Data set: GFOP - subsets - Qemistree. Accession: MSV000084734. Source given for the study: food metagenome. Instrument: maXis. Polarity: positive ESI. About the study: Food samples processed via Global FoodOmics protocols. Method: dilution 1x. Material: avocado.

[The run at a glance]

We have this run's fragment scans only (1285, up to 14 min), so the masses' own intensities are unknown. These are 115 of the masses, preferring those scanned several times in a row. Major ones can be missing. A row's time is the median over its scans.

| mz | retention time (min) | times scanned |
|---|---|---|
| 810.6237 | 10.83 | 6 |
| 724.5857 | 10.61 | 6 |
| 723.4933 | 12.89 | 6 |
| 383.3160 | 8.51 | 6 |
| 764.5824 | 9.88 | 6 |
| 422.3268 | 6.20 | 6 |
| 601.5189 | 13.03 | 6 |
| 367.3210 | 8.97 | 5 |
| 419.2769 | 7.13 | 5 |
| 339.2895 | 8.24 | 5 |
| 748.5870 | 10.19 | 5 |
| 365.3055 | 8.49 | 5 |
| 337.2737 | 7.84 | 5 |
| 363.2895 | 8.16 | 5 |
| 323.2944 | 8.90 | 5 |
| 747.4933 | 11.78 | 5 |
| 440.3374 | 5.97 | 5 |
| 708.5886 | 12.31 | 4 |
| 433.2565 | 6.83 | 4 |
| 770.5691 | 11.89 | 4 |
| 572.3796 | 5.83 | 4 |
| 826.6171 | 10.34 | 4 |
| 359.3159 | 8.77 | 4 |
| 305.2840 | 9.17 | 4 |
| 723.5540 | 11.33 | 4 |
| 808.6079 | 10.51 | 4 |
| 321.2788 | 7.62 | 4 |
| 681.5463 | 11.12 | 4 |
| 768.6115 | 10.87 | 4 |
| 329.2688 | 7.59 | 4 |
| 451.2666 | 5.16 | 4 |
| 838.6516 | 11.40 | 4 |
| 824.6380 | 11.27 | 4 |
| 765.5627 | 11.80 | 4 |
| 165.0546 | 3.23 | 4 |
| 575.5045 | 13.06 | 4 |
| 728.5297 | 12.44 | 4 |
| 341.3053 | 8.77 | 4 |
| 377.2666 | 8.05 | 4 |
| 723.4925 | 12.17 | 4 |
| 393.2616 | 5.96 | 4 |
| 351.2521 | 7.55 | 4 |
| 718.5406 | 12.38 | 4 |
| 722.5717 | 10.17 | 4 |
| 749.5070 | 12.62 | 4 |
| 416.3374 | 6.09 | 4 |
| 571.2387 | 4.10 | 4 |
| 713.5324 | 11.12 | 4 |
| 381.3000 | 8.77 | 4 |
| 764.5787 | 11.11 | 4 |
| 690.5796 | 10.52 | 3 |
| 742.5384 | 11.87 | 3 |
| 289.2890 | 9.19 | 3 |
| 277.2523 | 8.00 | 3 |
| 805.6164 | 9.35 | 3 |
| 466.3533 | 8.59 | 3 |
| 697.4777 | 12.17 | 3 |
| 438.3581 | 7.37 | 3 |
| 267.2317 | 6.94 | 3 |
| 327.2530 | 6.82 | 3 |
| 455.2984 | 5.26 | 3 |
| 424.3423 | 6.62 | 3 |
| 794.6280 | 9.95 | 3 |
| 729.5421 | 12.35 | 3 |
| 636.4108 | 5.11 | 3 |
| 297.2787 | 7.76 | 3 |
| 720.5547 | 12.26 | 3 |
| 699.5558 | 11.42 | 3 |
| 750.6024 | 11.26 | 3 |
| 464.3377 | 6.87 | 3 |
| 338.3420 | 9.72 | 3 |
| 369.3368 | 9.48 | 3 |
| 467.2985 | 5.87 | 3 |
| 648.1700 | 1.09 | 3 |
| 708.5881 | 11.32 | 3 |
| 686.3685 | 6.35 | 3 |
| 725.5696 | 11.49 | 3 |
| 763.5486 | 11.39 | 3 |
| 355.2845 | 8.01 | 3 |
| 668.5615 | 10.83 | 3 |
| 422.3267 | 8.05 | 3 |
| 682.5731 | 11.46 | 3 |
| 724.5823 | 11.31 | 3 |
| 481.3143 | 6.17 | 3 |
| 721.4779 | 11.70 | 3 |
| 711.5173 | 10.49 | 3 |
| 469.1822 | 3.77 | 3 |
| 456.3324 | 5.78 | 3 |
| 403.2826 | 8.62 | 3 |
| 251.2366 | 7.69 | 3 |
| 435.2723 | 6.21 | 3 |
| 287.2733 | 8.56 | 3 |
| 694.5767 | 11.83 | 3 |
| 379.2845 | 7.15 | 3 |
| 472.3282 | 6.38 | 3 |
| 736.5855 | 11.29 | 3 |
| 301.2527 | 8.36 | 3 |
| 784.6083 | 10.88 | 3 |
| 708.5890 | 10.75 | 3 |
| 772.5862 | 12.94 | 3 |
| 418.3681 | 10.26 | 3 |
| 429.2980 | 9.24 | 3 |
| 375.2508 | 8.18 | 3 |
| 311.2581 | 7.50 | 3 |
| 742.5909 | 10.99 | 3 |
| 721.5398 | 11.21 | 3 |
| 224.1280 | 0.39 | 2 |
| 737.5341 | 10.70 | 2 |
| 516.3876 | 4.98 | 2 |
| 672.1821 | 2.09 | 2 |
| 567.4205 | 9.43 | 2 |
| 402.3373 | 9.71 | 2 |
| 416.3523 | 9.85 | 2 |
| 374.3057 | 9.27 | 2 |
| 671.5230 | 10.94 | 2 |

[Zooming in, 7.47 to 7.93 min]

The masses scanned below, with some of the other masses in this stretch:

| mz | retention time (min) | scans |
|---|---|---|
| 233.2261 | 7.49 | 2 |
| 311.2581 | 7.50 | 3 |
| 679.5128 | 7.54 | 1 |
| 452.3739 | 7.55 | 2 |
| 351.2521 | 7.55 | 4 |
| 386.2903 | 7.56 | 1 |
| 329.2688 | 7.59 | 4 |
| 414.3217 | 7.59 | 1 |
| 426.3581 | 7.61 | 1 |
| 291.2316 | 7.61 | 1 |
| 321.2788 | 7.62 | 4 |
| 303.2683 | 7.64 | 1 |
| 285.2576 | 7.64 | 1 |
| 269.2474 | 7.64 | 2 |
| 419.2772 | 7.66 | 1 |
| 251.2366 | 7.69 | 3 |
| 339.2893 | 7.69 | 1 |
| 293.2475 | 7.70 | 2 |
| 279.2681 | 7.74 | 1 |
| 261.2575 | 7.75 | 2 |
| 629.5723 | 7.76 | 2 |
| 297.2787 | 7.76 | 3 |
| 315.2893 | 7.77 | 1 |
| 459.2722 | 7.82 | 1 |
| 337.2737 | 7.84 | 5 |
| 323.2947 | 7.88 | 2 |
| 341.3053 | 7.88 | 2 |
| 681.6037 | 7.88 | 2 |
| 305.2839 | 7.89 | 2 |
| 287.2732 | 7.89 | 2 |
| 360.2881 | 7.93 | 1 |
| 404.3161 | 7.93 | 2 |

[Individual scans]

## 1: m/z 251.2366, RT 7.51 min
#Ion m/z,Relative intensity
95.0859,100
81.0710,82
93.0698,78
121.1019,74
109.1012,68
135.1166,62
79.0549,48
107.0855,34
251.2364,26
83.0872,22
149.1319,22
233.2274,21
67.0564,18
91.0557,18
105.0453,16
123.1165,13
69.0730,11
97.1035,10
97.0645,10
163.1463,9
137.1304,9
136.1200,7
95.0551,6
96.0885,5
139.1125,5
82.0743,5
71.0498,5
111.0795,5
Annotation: The ion is C17H31O+. Estimated probability 1.00.
Peak assignments: 71.0498 C4H7O+; 79.0549 C6H7+; 93.0698 C7H9+; 95.0859 C7H11+; 97.0645 C6H9O+; 107.0855 C8H11+; 109.1012 C8H13+; 123.1165 C9H15+; 139.1125 C9H15O+; 149.1319 C11H17+; 233.2274 C17H29+ (loss of H2O); 251.2364 precursor

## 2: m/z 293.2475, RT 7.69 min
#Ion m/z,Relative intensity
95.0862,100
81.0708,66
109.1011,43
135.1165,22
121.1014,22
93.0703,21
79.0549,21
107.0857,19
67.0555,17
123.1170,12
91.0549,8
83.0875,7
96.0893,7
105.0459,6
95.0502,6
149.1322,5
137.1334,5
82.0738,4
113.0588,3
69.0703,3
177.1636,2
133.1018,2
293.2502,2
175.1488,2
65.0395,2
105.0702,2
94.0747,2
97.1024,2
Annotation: Tentatively the lipid FA 18:3 methyl ester (C19H32O2, [M+H]+). Estimated probability 0.57.
Peak assignments: 79.0549 C6H7+; 81.0708 C6H9+; 91.0549 C7H7+; 93.0703 C7H9+; 95.0502 C6H7O+; 95.0862 C7H11+; 107.0857 C8H11+; 109.1011 C8H13+; 123.1170 C9H15+; 137.1334 C10H17+; 149.1322 C11H17+; 293.2502 precursor

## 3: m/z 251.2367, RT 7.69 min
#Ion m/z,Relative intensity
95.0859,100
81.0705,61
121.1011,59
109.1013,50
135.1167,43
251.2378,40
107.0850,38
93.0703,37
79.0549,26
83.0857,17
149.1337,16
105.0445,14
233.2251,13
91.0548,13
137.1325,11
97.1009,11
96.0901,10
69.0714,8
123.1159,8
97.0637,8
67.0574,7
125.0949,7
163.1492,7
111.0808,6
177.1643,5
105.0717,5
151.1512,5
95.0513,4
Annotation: The ion is C17H31O+. Estimated probability 1.00.
Peak assignments: 79.0549 C6H7+; 81.0705 C6H9+; 83.0857 C6H11+; 91.0548 C7H7+; 93.0703 C7H9+; 95.0859 C7H11+; 97.1009 C7H13+; 107.0850 C8H11+; 109.1013 C8H13+; 111.0808 C7H11O+; 137.1325 C10H17+; 163.1492 C12H19+ (loss of C5H12O); 177.1643 C13H21+ (loss of C4H10O); 251.2378 precursor

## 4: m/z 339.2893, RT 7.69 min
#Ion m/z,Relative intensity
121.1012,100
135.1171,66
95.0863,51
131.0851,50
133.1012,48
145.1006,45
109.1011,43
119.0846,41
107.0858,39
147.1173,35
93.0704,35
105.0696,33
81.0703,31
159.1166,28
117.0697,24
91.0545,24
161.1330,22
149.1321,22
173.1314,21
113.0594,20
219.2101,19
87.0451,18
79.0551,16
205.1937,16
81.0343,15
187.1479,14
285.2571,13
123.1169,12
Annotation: C21H39O3+; most likely C21H38O3 as [M+H]+. No structure assigned. Estimated probability 0.90.
Peak assignments: 79.0551 C6H7+; 81.0343 C5H5O+; 81.0703 C6H9+; 87.0451 C4H7O2+; 91.0545 C7H7+; 93.0704 C7H9+; 95.0863 C7H11+; 105.0696 C8H9+; 107.0858 C8H11+; 109.1011 C8H13+; 113.0594 C6H9O2+; 117.0697 C9H9+; 123.1169 C9H15+; 131.0851 C10H11+; 133.1012 C10H13+; 145.1006 C11H13+; 147.1173 C11H15+; 149.1321 C11H17+; 159.1166 C12H15+; 161.1330 C12H17+; 219.2101 C16H27+; 285.2571 C21H33+ (loss of 3 H2O)

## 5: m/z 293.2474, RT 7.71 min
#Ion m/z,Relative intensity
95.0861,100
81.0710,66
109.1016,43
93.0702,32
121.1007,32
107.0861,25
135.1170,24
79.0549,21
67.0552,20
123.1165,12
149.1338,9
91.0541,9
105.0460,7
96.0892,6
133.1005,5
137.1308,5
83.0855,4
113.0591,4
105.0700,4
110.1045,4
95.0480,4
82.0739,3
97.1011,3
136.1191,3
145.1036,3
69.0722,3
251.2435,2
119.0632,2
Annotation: Tentatively the lipid FA 18:3 methyl ester (C19H32O2, [M+H]+). Estimated probability 0.56.
Peak assignments: 67.0552 C5H7+; 79.0549 C6H7+; 83.0855 C6H11+; 91.0541 C7H7+; 93.0702 C7H9+; 95.0861 C7H11+; 105.0700 C8H9+; 107.0861 C8H11+; 109.1016 C8H13+; 113.0591 C6H9O2+; 123.1165 C9H15+; 133.1005 C10H13+

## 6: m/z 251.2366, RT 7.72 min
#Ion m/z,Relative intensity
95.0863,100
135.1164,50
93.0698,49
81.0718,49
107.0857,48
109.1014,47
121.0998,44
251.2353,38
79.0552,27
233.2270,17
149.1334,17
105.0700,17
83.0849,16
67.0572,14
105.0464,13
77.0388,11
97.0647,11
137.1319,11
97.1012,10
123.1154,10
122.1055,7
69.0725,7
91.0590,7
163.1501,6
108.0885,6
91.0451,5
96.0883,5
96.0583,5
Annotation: The ion is C17H31O+. Estimated probability 1.00.
Peak assignments: 77.0388 C6H5+; 79.0552 C6H7+; 83.0849 C6H11+; 93.0698 C7H9+; 95.0863 C7H11+; 97.0647 C6H9O+; 97.1012 C7H13+; 105.0700 C8H9+; 107.0857 C8H11+; 109.1014 C8H13+; 137.1319 C10H17+; 149.1334 C11H17+; 233.2270 C17H29+ (loss of H2O); 251.2353 precursor

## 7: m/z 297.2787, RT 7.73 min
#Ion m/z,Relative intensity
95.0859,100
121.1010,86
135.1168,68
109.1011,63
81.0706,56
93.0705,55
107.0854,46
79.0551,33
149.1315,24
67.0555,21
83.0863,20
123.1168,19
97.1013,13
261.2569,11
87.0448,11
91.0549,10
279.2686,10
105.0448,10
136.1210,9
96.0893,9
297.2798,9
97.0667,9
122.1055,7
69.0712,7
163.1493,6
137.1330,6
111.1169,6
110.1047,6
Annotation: The ion is C19H37O2+. Estimated probability 1.00.
Peak assignments: 79.0551 C6H7+; 81.0706 C6H9+; 83.0863 C6H11+; 87.0448 C4H7O2+; 91.0549 C7H7+; 93.0705 C7H9+; 95.0859 C7H11+; 97.1013 C7H13+; 107.0854 C8H11+; 109.1011 C8H13+; 111.1169 C8H15+; 123.1168 C9H15+; 137.1330 C10H17+; 163.1493 C12H19+; 279.2686 C19H35O+ (loss of H2O); 297.2798 precursor

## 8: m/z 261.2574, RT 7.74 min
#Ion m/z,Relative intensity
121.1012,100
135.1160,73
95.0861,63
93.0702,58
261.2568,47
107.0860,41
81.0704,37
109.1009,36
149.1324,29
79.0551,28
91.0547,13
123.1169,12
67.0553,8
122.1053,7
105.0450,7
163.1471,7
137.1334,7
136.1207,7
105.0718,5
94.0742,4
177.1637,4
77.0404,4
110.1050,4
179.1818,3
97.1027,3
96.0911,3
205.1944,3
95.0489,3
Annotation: The ion is C19H33+. Estimated probability 1.00.
Peak assignments: 79.0551 C6H7+; 81.0704 C6H9+; 91.0547 C7H7+; 93.0702 C7H9+; 95.0861 C7H11+; 107.0860 C8H11+; 109.1009 C8H13+; 123.1169 C9H15+; 137.1334 C10H17+; 149.1324 C11H17+; 177.1637 C13H21+ (loss of C6H12); 261.2568 precursor

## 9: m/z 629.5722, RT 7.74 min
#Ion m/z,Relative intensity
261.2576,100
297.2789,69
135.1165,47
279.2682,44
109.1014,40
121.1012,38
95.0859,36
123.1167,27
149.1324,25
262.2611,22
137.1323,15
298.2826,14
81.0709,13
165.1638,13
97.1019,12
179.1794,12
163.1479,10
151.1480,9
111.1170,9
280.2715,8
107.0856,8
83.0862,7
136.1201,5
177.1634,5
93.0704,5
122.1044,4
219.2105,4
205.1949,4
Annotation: Candidate ion formulas, none certain: C38H77O6+ 0.79. Top candidate: [M+H]+ of C38H76O6. If C38H77O6+: assigned product ions: 297.2789 C19H37O2+, 279.2682 C19H35O+, 261.2576 C19H33+, 219.2105 C16H27+, 205.1949 C15H25+, 179.1794 C13H23+, 177.1634 C13H21+, 165.1638 C12H21+, 163.1479 C12H19+, 151.1480 C11H19+, 149.1324 C11H17+, 137.1323 C10H17+, 123.1167 C9H15+, 111.1170 C8H15+, 109.1014 C8H13+, 107.0856 C8H11+, 97.1019 C7H13+, 95.0859 C7H11+, 93.0704 C7H9+, 83.0862 C6H11+, 81.0709 C6H9+. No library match.

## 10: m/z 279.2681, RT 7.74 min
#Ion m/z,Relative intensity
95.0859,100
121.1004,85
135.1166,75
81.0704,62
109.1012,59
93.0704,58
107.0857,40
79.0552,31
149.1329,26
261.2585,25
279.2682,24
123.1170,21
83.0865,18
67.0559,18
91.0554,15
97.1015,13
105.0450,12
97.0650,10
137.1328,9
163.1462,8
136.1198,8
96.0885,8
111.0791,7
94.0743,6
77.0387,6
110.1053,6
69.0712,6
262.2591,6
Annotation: The ion is C19H35O+. Estimated probability 1.00.
Peak assignments: 77.0387 C6H5+; 79.0552 C6H7+; 81.0704 C6H9+; 83.0865 C6H11+; 93.0704 C7H9+; 95.0859 C7H11+; 97.0650 C6H9O+; 97.1015 C7H13+; 107.0857 C8H11+; 109.1012 C8H13+; 123.1170 C9H15+; 137.1328 C10H17+; 149.1329 C11H17+; 261.2585 C19H33+ (loss of H2O); 279.2682 precursor

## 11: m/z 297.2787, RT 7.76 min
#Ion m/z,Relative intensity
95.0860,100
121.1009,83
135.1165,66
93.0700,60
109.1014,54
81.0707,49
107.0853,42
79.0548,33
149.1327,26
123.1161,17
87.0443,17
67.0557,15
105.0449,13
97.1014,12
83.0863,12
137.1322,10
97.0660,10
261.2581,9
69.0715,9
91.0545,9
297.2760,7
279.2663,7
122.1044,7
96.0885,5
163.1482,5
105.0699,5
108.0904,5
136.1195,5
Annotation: C19H37O2+; most likely C19H36O2 as [M+H]+. No structure assigned. Estimated probability 0.76.
Peak assignments: 79.0548 C6H7+; 81.0707 C6H9+; 83.0863 C6H11+; 87.0443 C4H7O2+; 91.0545 C7H7+; 93.0700 C7H9+; 95.0860 C7H11+; 97.1014 C7H13+; 105.0699 C8H9+; 107.0853 C8H11+; 109.1014 C8H13+; 123.1161 C9H15+; 137.1322 C10H17+; 149.1327 C11H17+; 163.1482 C12H19+; 261.2581 C19H33+ (loss of 2 H2O); 297.2760 precursor

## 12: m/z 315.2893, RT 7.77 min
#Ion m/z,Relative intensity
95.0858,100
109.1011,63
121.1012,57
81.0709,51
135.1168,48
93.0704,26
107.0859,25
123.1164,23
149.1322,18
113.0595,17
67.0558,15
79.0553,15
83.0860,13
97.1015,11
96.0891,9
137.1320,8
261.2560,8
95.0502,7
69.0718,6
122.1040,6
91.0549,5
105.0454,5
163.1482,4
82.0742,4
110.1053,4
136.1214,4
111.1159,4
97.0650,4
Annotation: C19H39O3+; most likely C19H38O3 as [M+H]+. No structure assigned. Estimated probability 0.94.
Peak assignments: 79.0553 C6H7+; 81.0709 C6H9+; 83.0860 C6H11+; 91.0549 C7H7+; 93.0704 C7H9+; 95.0502 C6H7O+; 95.0858 C7H11+; 97.1015 C7H13+; 107.0859 C8H11+; 109.1011 C8H13+; 113.0595 C6H9O2+; 123.1164 C9H15+; 137.1320 C10H17+; 149.1322 C11H17+; 163.1482 C12H19+

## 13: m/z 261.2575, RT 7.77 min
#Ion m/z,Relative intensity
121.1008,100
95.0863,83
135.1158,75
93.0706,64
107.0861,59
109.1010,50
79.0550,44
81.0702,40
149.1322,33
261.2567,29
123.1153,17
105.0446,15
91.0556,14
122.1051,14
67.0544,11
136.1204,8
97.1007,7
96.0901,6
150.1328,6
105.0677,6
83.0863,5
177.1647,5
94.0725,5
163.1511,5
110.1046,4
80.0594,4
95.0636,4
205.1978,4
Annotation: Comes out with scan 11, and the two masses fit one molecule, C19H36O2, as [M+H]+ there and [M+H-2H2O]+ here. That would make the ion C19H33+.
Peak assignments: 67.0544 C5H7+; 79.0550 C6H7+; 81.0702 C6H9+; 83.0863 C6H11+; 93.0706 C7H9+; 95.0863 C7H11+; 97.1007 C7H13+; 107.0861 C8H11+; 109.1010 C8H13+; 149.1322 C11H17+; 177.1647 C13H21+ (loss of C6H12); 261.2567 precursor

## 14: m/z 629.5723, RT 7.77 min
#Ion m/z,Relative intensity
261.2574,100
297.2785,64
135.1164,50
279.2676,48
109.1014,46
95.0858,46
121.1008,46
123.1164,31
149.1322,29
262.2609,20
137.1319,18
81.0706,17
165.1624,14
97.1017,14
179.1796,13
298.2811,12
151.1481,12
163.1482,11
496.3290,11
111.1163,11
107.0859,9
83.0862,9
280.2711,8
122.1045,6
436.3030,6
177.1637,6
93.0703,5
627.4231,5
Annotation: Appears at about the same time as scan 12, and the two masses fit one molecule, C19H38O3, as [M+H]+ there and [2M+H]+ here. From this scan alone: Candidate ion formulas, none certain: C38H77O6+ 0.78. Top candidate: [M+H]+ of C38H76O6. If C38H77O6+: fragment formulas: 297.2785 C19H37O2+, 279.2676 C19H35O+, 261.2574 C19H33+, 179.1796 C13H23+, 177.1637 C13H21+, 163.1482 C12H19+, 151.1481 C11H19+, 149.1322 C11H17+, 137.1319 C10H17+, 123.1164 C9H15+, 111.1163 C8H15+, 109.1014 C8H13+, 107.0859 C8H11+, 97.1017 C7H13+, 95.0858 C7H11+, 93.0703 C7H9+, 83.0862 C6H11+, 81.0706 C6H9+. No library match.

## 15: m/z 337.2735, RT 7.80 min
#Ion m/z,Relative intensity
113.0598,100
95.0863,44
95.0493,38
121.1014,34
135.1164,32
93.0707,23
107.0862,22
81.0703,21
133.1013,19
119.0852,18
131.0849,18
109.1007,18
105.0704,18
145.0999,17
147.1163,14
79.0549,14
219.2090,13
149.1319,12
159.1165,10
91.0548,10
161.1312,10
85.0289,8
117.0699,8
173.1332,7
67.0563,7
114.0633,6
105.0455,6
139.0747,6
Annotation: Tentative composition C21H37O3+. Estimated probability 0.50.
Peak assignments: 79.0549 C6H7+; 81.0703 C6H9+; 85.0289 C4H5O2+; 91.0548 C7H7+; 93.0707 C7H9+; 95.0493 C6H7O+; 95.0863 C7H11+; 105.0704 C8H9+; 107.0862 C8H11+; 109.1007 C8H13+; 113.0598 C6H9O2+; 117.0699 C9H9+; 119.0852 C9H11+; 131.0849 C10H11+; 133.1013 C10H13+; 139.0747 C8H11O2+; 147.1163 C11H15+; 149.1319 C11H17+; 159.1165 C12H15+; 173.1332 C13H17+

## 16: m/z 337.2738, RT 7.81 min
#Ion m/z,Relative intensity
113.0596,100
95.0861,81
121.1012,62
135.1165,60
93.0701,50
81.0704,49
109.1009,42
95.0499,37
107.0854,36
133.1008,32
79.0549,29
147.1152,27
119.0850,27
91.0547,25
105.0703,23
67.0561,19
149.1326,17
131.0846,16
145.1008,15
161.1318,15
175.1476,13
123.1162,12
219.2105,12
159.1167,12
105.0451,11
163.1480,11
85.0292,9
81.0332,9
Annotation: C21H37O3+; most likely C21H38O4 as [M+H-H2O]+. No structure assigned. Estimated probability 0.81.
Peak assignments: 79.0549 C6H7+; 81.0332 C5H5O+; 81.0704 C6H9+; 85.0292 C4H5O2+; 91.0547 C7H7+; 93.0701 C7H9+; 95.0499 C6H7O+; 95.0861 C7H11+; 105.0703 C8H9+; 107.0854 C8H11+; 109.1009 C8H13+; 113.0596 C6H9O2+; 119.0850 C9H11+; 123.1162 C9H15+; 133.1008 C10H13+; 145.1008 C11H13+; 149.1326 C11H17+; 159.1167 C12H15+; 161.1318 C12H17+; 163.1480 C12H19+; 175.1476 C13H19+; 219.2105 C16H27+

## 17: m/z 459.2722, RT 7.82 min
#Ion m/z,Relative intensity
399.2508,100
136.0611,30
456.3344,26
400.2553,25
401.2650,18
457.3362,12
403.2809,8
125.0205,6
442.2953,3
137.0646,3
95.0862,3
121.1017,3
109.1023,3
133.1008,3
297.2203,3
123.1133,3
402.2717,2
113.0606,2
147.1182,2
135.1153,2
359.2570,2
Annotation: C25H40NaO6+; most likely C25H40O6 as [M+Na]+. No structure assigned.

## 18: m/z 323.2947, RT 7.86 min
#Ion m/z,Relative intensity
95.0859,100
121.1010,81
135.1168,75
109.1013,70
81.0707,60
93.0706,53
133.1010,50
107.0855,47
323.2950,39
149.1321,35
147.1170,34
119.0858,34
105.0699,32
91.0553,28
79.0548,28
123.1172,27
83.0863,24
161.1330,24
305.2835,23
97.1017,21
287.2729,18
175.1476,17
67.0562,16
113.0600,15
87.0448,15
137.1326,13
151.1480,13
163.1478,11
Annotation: Level 3: related to FA 20:2, with +CH2 (+14.0157 Da). That gives C21H38O2 ([M+H]+). Suggests one more CH2 (methylated form or homolog). The formula is firmer than the structure.
Peak assignments: 79.0548 C6H7+; 81.0707 C6H9+; 83.0863 C6H11+; 91.0553 C7H7+; 93.0706 C7H9+; 95.0859 C7H11+; 97.1017 C7H13+; 105.0699 C8H9+; 107.0855 C8H11+; 109.1013 C8H13+; 119.0858 C9H11+; 123.1172 C9H15+; 133.1010 C10H13+; 137.1326 C10H17+; 147.1170 C11H15+; 149.1321 C11H17+; 151.1480 C11H19+; 161.1330 C12H17+; 163.1478 C12H19+; 175.1476 C13H19+; 287.2729 C21H35+ (loss of 2 H2O); 305.2835 C21H37O+ (loss of H2O); 323.2950 precursor

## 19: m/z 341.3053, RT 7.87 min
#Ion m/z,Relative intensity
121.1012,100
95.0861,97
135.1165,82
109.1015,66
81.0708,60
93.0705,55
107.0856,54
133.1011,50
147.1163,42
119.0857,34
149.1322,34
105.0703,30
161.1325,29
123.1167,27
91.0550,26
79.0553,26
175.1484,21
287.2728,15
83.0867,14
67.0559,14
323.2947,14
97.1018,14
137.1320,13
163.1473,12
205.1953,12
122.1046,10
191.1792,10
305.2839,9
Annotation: The ion is C21H41O3+. Estimated probability 0.99.
Peak assignments: 81.0708 C6H9+; 91.0550 C7H7+; 93.0705 C7H9+; 95.0861 C7H11+; 97.1018 C7H13+; 105.0703 C8H9+; 107.0856 C8H11+; 109.1015 C8H13+; 119.0857 C9H11+; 123.1167 C9H15+; 133.1011 C10H13+; 137.1320 C10H17+; 147.1163 C11H15+; 149.1322 C11H17+; 161.1325 C12H17+; 175.1484 C13H19+; 287.2728 C21H35+ (loss of 3 H2O); 305.2839 C21H37O+ (loss of 2 H2O); 323.2947 C21H39O2+ (loss of H2O)

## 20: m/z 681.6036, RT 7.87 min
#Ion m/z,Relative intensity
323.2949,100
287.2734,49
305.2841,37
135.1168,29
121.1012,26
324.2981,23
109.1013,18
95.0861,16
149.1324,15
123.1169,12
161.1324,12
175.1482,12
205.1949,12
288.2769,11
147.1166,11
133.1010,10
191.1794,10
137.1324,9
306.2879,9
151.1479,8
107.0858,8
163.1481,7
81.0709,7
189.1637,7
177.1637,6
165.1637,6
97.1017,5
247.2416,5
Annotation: The ion is C42H81O6+. Estimated probability 0.98.
Peak assignments: 81.0709 C6H9+; 95.0861 C7H11+; 97.1017 C7H13+; 107.0858 C8H11+; 109.1013 C8H13+; 123.1169 C9H15+; 133.1010 C10H13+; 137.1324 C10H17+; 147.1166 C11H15+; 149.1324 C11H17+; 151.1479 C11H19+; 161.1324 C12H17+; 163.1481 C12H19+; 165.1637 C12H21+; 175.1482 C13H19+; 177.1637 C13H21+; 189.1637 C14H21+; 191.1794 C14H23+; 205.1949 C15H25+; 247.2416 C18H31+; 287.2734 C21H35+; 305.2841 C21H37O+; 323.2949 C21H39O2+

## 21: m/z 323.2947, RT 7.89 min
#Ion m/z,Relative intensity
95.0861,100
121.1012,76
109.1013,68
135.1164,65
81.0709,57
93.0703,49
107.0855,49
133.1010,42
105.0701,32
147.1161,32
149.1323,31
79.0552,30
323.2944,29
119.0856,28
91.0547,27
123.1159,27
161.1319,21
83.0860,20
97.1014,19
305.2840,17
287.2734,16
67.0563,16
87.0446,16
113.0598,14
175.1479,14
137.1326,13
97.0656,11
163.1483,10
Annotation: The ion is C21H39O2+. Estimated probability 1.00.
Peak assignments: 79.0552 C6H7+; 81.0709 C6H9+; 83.0860 C6H11+; 87.0446 C4H7O2+; 91.0547 C7H7+; 93.0703 C7H9+; 95.0861 C7H11+; 97.0656 C6H9O+; 97.1014 C7H13+; 105.0701 C8H9+; 107.0855 C8H11+; 109.1013 C8H13+; 113.0598 C6H9O2+; 119.0856 C9H11+; 133.1010 C10H13+; 137.1326 C10H17+; 147.1161 C11H15+; 149.1323 C11H17+; 161.1319 C12H17+; 163.1483 C12H19+; 175.1479 C13H19+; 287.2734 C21H35+ (loss of 2 H2O); 305.2840 C21H37O+ (loss of H2O); 323.2944 precursor

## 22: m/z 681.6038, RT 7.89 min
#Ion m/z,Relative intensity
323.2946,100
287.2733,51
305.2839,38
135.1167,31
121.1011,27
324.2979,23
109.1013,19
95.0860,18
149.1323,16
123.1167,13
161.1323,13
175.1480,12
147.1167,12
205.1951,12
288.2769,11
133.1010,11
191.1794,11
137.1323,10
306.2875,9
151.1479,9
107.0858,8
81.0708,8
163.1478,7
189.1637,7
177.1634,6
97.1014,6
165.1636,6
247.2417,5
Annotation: The ion is C42H81O6+. Estimated probability 0.98.
Peak assignments: 81.0708 C6H9+; 95.0860 C7H11+; 97.1014 C7H13+; 107.0858 C8H11+; 109.1013 C8H13+; 123.1167 C9H15+; 133.1010 C10H13+; 137.1323 C10H17+; 147.1167 C11H15+; 149.1323 C11H17+; 151.1479 C11H19+; 161.1323 C12H17+; 163.1478 C12H19+; 165.1636 C12H21+; 175.1480 C13H19+; 177.1634 C13H21+; 189.1637 C14H21+; 191.1794 C14H23+; 205.1951 C15H25+; 247.2417 C18H31+; 287.2733 C21H35+; 305.2839 C21H37O+; 323.2946 C21H39O2+

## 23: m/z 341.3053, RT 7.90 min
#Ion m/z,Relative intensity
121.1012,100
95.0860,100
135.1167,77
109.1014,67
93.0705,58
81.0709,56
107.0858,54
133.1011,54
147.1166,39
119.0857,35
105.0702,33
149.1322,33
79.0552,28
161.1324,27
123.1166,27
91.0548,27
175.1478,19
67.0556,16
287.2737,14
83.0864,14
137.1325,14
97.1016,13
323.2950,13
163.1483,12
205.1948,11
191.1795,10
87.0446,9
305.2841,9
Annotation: The ion is C21H41O3+. Estimated probability 1.00.
Peak assignments: 79.0552 C6H7+; 81.0709 C6H9+; 83.0864 C6H11+; 87.0446 C4H7O2+; 91.0548 C7H7+; 93.0705 C7H9+; 95.0860 C7H11+; 97.1016 C7H13+; 105.0702 C8H9+; 107.0858 C8H11+; 109.1014 C8H13+; 119.0857 C9H11+; 123.1166 C9H15+; 133.1011 C10H13+; 137.1325 C10H17+; 147.1166 C11H15+; 149.1322 C11H17+; 161.1324 C12H17+; 163.1483 C12H19+; 175.1478 C13H19+; 287.2737 C21H35+ (loss of 3 H2O); 305.2841 C21H37O+ (loss of 2 H2O); 323.2950 C21H39O2+ (loss of H2O)

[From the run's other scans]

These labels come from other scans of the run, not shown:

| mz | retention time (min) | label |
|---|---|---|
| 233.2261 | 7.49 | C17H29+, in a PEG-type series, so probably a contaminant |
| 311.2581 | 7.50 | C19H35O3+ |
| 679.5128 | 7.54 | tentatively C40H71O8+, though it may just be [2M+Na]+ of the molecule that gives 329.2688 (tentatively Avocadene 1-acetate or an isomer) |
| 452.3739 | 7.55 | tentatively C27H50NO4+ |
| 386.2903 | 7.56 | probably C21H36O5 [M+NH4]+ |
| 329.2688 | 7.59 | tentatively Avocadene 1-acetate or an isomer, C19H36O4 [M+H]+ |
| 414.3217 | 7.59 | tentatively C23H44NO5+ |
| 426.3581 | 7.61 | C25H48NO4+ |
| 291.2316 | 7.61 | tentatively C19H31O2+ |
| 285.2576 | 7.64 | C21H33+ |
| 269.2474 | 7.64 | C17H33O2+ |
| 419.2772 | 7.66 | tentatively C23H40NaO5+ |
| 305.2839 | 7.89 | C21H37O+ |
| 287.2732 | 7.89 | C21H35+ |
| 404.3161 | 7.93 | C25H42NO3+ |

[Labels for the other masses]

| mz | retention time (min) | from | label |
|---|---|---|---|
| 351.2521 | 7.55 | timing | probably [M+H-H2O]+ of the molecule that gives 386.2903 (C21H36O5) |
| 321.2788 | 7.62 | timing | probably [M+H-H2O]+ of the molecule that gives 339.2893 (C21H38O3) |
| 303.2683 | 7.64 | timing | probably [M+H-2H2O]+ of the molecule that gives 339.2893 (C21H38O3) |
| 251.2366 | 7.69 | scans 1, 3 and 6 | C17H31O+ |
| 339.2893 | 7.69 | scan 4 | probably C21H38O3 [M+H]+ |
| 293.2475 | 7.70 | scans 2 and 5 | tentatively FA 18:3 methyl ester, C19H32O2 [M+H]+, though it lies in a PEG-type series |
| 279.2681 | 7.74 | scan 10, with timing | probably [M+H-2H2O]+ of the molecule that gives 315.2893 (C19H38O3) |
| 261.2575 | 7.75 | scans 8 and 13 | C19H33+ |
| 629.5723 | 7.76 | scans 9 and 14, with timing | probably [2M+H]+ of the molecule that gives 315.2893 (C19H38O3) |
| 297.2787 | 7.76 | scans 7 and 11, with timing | probably [M+H-H2O]+ of the molecule that gives 315.2893 (C19H38O3) |
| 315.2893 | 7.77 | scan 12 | probably C19H38O3 [M+H]+ |
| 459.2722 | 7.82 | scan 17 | probably C25H40O6 [M+Na]+ |
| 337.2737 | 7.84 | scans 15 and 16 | probably C21H38O4 [M+H-H2O]+, in a PEG-type series, so probably a contaminant |
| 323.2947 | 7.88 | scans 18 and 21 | probably C21H38O2 [M+H]+ |
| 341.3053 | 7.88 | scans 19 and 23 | C21H41O3+ |
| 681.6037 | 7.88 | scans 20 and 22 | C42H81O6+ |
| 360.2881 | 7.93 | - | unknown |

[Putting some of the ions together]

- At 7.56 min, 2 masses probably come from one molecule, C21H36O5: 386.2903 [M+NH4]+ and 351.2521 [M+H-H2O]+.
- At 7.69 min, 3 masses probably come from one molecule, C21H38O3: 339.2893 [M+H]+, 321.2788 [M+H-H2O]+ and 303.2683 [M+H-2H2O]+.
- At 7.77 min, 4 masses probably come from one molecule, C19H38O3: 315.2893 [M+H]+, 297.2787 [M+H-H2O]+, 279.2681 [M+H-2H2O]+ and 629.5723 [2M+H]+.